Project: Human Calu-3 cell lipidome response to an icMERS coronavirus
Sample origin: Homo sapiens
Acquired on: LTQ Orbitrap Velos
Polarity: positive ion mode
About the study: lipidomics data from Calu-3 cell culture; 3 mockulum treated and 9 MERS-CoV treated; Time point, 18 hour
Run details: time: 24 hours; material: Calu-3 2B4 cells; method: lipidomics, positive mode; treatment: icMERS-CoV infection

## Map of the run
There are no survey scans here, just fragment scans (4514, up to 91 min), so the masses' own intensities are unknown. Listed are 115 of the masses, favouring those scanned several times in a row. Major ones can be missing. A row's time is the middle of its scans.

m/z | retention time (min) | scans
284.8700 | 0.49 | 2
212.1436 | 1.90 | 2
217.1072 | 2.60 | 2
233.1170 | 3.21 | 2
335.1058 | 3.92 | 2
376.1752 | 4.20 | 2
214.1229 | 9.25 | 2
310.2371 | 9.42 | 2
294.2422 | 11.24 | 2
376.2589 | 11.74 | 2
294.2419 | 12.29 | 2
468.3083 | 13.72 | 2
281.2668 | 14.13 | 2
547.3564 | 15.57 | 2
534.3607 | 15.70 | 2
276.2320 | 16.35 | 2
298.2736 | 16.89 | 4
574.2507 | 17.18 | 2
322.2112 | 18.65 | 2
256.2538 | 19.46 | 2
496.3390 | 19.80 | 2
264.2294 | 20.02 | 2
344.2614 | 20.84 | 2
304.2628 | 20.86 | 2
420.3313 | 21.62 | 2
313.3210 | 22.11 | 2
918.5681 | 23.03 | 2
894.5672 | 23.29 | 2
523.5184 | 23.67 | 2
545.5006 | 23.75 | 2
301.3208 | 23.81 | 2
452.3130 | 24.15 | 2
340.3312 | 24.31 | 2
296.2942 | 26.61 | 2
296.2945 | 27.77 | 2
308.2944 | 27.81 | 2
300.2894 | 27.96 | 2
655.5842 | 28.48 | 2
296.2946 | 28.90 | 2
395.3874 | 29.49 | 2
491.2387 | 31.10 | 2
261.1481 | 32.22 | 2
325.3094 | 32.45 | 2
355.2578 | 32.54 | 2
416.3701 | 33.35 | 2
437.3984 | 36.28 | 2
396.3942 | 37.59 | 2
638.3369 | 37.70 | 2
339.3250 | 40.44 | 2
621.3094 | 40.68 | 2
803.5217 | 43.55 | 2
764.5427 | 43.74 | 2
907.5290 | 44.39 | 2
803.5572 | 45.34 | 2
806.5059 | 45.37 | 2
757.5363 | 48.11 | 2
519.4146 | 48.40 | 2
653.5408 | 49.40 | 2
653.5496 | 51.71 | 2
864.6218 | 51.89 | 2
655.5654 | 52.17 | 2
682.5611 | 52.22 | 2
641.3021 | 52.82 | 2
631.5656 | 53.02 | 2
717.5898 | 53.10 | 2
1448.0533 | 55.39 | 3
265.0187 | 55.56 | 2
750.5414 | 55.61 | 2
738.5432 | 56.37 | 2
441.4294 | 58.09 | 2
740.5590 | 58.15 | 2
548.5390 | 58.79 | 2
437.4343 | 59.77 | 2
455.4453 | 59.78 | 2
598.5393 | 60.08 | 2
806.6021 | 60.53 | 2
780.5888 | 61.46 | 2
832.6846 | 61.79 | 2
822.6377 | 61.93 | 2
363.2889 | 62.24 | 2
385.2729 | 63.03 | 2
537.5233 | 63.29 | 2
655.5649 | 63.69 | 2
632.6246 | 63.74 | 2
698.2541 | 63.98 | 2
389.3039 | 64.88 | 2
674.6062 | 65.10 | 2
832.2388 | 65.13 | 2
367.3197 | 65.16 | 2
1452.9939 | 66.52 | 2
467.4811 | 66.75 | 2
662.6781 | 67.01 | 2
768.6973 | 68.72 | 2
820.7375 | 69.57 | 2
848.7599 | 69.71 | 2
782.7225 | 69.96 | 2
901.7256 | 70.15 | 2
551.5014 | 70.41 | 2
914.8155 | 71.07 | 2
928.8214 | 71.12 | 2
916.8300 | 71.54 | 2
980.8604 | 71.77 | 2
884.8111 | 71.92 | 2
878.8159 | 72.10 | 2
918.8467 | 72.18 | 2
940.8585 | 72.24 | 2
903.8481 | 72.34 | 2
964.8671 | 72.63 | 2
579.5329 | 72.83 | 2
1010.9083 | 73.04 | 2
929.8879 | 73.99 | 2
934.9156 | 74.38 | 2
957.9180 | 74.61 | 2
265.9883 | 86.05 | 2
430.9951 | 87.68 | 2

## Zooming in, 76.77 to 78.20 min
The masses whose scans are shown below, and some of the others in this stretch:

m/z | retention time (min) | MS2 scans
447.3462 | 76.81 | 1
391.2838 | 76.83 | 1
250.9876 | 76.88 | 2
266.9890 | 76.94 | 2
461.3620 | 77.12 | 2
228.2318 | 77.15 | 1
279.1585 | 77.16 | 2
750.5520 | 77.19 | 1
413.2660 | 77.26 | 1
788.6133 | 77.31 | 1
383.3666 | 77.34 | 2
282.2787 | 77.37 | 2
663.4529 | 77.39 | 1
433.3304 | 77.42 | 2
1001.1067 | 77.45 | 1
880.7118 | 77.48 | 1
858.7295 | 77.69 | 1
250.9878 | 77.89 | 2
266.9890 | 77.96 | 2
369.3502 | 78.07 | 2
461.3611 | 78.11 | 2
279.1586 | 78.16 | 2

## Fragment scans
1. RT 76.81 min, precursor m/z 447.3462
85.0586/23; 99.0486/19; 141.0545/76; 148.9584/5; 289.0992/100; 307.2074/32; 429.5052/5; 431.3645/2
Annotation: Ion formula probably C28H47O4+. This scan alone may not settle the call. Much of the strong signal is not assigned to this ion.

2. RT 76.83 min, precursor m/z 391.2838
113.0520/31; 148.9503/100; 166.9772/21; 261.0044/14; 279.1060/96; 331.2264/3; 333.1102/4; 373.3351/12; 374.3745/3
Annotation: Ion formula probably C24H39O4+. This scan alone may not settle the call. Much of the strong signal is not assigned to this ion.

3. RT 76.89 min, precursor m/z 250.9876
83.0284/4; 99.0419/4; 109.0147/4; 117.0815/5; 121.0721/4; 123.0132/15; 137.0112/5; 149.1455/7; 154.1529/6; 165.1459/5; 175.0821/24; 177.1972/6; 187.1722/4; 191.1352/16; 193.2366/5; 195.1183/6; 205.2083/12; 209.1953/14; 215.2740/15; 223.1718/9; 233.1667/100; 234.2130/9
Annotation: Reads as inorganic or metal-containing ion. This scan alone may not settle the call.

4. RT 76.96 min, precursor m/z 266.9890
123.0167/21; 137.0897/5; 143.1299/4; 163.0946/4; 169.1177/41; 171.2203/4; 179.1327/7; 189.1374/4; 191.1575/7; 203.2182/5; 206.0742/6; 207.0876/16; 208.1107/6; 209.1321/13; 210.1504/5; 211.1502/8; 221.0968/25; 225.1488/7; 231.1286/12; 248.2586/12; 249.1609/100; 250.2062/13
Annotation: Reads as inorganic or metal-containing ion. This scan alone may not settle the call.

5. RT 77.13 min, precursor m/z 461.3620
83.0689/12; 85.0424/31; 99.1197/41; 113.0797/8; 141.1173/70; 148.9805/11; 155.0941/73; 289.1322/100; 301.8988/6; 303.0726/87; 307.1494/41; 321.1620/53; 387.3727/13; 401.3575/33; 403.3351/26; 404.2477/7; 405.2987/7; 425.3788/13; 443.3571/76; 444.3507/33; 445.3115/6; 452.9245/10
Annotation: Ion formula probably C29H49O4+. This scan alone may not settle the call. Much of the strong signal is not assigned to this ion.

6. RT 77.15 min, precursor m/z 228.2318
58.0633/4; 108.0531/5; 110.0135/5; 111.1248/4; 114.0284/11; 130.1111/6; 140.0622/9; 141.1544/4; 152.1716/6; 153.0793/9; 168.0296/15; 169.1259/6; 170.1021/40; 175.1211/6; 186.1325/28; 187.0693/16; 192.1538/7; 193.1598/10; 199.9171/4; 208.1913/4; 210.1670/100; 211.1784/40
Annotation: Ion formula probably C14H30NO+.

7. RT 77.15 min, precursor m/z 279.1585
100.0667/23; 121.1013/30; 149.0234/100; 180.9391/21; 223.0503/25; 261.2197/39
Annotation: Ion C16H23O4+, likely [M+H]+ of C16H22O4; structure open. Likely class: Benzene and substituted derivatives.
Peak formulas, by exact mass: 121.1013 = C9H13+; 149.0234 = C8H5O3+

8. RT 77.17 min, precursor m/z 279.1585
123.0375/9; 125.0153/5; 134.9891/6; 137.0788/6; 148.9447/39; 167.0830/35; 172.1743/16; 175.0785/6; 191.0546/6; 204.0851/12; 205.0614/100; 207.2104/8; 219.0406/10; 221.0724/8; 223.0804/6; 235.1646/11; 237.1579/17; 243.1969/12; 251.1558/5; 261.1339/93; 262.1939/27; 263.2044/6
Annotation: Composition C16H23O4+; not identified further. This scan alone may not settle the call. Much of the strong signal is not assigned to this ion.

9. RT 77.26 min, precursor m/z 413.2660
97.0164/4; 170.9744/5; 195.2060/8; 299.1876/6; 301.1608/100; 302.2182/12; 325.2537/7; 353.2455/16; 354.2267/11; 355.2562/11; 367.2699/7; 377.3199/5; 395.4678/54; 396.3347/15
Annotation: Ion formula probably C24H38NaO4+. This scan alone may not settle the call.

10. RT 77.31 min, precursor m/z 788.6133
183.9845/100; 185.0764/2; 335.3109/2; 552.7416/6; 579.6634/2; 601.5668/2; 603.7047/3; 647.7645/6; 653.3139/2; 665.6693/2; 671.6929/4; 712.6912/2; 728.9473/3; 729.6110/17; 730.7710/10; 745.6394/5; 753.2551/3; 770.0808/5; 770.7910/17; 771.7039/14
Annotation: Ion formula probably C44H87NO8P+. This scan alone may not settle the call. Much of the strong signal is not assigned to this ion.

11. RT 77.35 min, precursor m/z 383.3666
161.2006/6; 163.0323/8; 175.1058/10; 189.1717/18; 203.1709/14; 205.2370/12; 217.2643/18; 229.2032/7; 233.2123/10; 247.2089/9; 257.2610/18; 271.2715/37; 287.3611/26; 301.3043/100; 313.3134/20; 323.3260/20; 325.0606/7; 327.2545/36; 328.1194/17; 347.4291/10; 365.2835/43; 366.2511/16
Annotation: Composition C28H47+; not identified further. This scan alone may not settle the call. Much of the strong signal is not assigned to this ion.

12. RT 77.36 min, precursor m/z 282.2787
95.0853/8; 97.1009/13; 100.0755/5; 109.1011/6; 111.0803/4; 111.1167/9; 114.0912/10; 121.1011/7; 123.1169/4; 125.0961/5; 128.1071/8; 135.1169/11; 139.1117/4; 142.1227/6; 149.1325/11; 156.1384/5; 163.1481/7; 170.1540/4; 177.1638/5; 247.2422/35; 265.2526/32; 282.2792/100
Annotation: Lipid FA 18:1 amide (C18H35NO, [M+H]+), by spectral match. Class: fatty acid amide.
Peak formulas, by exact mass: 95.0853 = C7H11+; 97.1009 = C7H13+; 100.0755 = C5H10NO+; 109.1011 = C8H13+; 111.0803 = C7H11O+; 111.1167 = C8H15+; 114.0912 = C6H12NO+; 121.1011 = C9H13+; 123.1169 = C9H15+; 125.0961 = C8H13O+; 128.1071 = C7H14NO+; 135.1169 = C10H15+; 139.1117 = C9H15O+; 142.1227 = C8H16NO+; 149.1325 = C11H17+; 156.1384 = C9H18NO+; 170.1540 = C10H20NO+; 247.2422 = C18H31+ (H2O + NH3 lost); 265.2526 = C18H33O+ (NH3 lost); 282.2792 = C18H36NO+ precursor

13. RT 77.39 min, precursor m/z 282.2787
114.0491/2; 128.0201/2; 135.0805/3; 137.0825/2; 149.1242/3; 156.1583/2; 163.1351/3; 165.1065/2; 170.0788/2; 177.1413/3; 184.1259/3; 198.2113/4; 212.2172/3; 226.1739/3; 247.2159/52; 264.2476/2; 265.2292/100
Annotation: Ion formula probably C18H36NO+. This scan alone may not settle the call. Much of the strong signal is not assigned to this ion.

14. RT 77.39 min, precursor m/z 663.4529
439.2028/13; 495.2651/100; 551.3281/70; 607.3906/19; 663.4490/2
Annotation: Tentatively Tris(2,4-di-tert-butylphenyl)phosphate, CC(C)(C)c1ccc(OP(=O)(Oc2ccc(C(C)(C)C)cc2C(C)(C)C)Oc2ccc(C(C)(C)C)cc2C(C)(C)C)c(C(C)(C)C)c1 (C42H63O4P, [M+H]+). Likely class: Organic phosphoric acids and derivatives.
Structure candidates for C42H63O4P [M+H]+, most likely first: Tris(2,4-di-tert-butylphenyl)phosphate, CC(C)(C)c1ccc(OP(=O)(Oc2ccc(C(C)(C)C)cc2C(C)(C)C)Oc2ccc(C(C)(C)C)cc2C(C)(C)C)c(C(C)(C)C)c1 (0.54); tris(3,5-ditert-butylphenyl) phosphate, CC(C)(C)c1cc(OP(=O)(Oc2cc(C(C)(C)C)cc(C(C)(C)C)c2)Oc2cc(C(C)(C)C)cc(C(C)(C)C)c2)cc(C(C)(C)C)c1 (0.04); something else (0.42)
Peak formulas, by exact mass: 439.2028 = C26H32O4P+; 495.2651 = C30H40O4P+; 551.3281 = C34H48O4P+; 607.3906 = C38H56O4P+ (C4H8 lost); 663.4490 = C42H64O4P+ precursor

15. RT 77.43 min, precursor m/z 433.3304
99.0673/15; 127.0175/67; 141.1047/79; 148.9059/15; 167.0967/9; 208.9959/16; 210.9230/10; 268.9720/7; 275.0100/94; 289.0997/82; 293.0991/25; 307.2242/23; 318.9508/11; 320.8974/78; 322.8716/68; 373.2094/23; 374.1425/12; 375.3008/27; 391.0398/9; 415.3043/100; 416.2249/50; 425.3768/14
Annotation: Ion formula probably C27H45O4+. This scan alone may not settle the call. Much of the strong signal is not assigned to this ion.

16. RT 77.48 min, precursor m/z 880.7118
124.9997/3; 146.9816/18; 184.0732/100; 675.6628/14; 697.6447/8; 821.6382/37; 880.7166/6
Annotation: Ion formula probably C50H100NNaO7P+. Likely class: Glycerophospholipids.
Peak formulas, by exact mass: 146.9816 = C2H5NaO4P+; 697.6447 = C45H86NaO3+; 821.6382 = C47H91NaO7P+ (C3H9N lost); 880.7166 = C50H100NNaO7P+ precursor

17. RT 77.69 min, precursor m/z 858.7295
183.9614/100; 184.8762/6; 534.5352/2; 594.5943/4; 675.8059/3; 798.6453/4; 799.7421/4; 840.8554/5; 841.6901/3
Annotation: Ion formula probably C50H101NO7P+. This ion alone may not settle the call. Much of the strong signal is not assigned to this ion.

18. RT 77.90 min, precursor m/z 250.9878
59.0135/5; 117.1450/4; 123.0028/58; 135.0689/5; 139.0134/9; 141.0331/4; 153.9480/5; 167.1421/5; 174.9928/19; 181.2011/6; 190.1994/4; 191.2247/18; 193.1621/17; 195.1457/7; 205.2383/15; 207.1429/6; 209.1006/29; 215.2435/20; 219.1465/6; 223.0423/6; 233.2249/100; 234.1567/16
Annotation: Reads as inorganic or metal-containing ion. This scan alone may not settle the call.

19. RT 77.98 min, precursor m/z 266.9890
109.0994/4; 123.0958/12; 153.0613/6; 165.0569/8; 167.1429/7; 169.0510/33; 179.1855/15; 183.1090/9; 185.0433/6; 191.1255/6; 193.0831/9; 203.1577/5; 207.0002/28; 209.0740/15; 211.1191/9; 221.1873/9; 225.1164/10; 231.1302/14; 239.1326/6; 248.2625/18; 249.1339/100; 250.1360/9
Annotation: Reads as inorganic or metal-containing ion. This scan alone may not settle the call.

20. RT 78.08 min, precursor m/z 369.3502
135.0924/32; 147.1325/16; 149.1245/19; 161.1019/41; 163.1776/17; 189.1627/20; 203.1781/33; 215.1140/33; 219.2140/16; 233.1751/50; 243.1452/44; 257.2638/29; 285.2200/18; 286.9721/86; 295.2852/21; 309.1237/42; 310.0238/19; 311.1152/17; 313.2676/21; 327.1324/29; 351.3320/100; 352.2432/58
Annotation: Composition C27H45+; not identified further. This scan alone may not settle the call. Much of the strong signal is not assigned to this ion.

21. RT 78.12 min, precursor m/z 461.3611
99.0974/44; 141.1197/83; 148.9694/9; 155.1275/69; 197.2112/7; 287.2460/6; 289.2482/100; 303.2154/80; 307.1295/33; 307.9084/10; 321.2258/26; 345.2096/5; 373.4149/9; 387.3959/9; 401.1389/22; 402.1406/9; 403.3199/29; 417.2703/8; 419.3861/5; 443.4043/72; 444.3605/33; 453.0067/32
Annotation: Ion formula probably C29H49O4+. This scan alone may not settle the call. Much of the strong signal is not assigned to this ion.

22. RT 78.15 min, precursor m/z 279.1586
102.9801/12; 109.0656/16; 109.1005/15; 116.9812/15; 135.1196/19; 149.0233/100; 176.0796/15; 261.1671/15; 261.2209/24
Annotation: Ion C16H23O4+, likely [M+H]+ of C16H22O4; structure open.
Structure candidates for C16H22O4 [M+H]+, most likely first: Dibutyl phthalate, CCCCOC(=O)c1ccccc1C(=O)OCCCC (0.30); Diisobutyl phthalate, CC(C)COC(=O)c1ccccc1C(=O)OCC(C)C (0.03); something else (0.67)
Peak formulas, by exact mass: 109.0656 = C7H9O+; 109.1005 = C8H13+; 149.0233 = C8H5O3+

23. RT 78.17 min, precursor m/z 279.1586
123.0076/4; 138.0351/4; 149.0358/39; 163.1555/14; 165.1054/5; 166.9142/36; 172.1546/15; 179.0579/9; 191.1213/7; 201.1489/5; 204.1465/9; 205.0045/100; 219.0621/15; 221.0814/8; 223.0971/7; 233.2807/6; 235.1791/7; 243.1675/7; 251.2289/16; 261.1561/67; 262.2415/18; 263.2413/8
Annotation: Composition C16H23O4+; not identified further. This scan alone may not settle the call. Much of the strong signal is not assigned to this ion.

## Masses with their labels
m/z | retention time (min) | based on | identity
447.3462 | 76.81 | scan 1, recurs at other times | tentatively C28H47O4+ (the spectrum may be mixed) (perhaps background, or a peak's tail)
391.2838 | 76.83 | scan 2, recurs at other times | tentatively C24H39O4+ (the spectrum may be mixed) (perhaps background, or a peak's tail)
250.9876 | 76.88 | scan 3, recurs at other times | probably an inorganic or metal-containing ion (perhaps background, or a peak's tail)
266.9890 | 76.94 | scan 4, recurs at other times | probably an inorganic or metal-containing ion (perhaps background, or a peak's tail)
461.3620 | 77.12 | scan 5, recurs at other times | tentatively C29H49O4+ (the spectrum may be mixed) (perhaps background, or a peak's tail)
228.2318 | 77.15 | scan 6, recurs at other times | tentatively C14H30NO+ (perhaps background, or a peak's tail)
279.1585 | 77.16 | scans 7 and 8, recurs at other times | probably C16H22O4 [M+H]+ (perhaps background, or a peak's tail)
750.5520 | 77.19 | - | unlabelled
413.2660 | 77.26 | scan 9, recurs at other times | tentatively C24H38NaO4+ (perhaps background, or a peak's tail)
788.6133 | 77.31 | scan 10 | tentatively C44H87NO8P+ (the spectrum may be mixed)
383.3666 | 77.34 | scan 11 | probably C28H47+ (the spectrum may be mixed)
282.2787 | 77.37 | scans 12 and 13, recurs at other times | putatively FA 18:1 amide, C18H35NO [M+H]+, usually a lab contaminant (perhaps background, or a peak's tail)
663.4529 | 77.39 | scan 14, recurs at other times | tentatively Tris(2,4-di-tert-butylphenyl)phosphate, C42H63O4P [M+H]+, usually a lab contaminant (perhaps background, or a peak's tail)
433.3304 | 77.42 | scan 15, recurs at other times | tentatively C27H45O4+ (the spectrum may be mixed) (perhaps background, or a peak's tail)
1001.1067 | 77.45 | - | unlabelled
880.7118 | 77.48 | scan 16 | tentatively C50H100NNaO7P+
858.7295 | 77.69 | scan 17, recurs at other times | tentatively C50H101NO7P+ (the spectrum may be mixed) (perhaps background, or a peak's tail)
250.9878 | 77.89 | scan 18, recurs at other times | probably an inorganic or metal-containing ion (perhaps background, or a peak's tail)
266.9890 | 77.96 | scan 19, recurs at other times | probably an inorganic or metal-containing ion (perhaps background, or a peak's tail)
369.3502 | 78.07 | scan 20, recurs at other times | probably C27H45+ (the spectrum may be mixed) (perhaps background, or a peak's tail)
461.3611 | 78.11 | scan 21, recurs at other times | tentatively C29H49O4+ (the spectrum may be mixed) (perhaps background, or a peak's tail)
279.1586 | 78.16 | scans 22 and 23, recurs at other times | probably C16H22O4 [M+H]+ (perhaps background, or a peak's tail)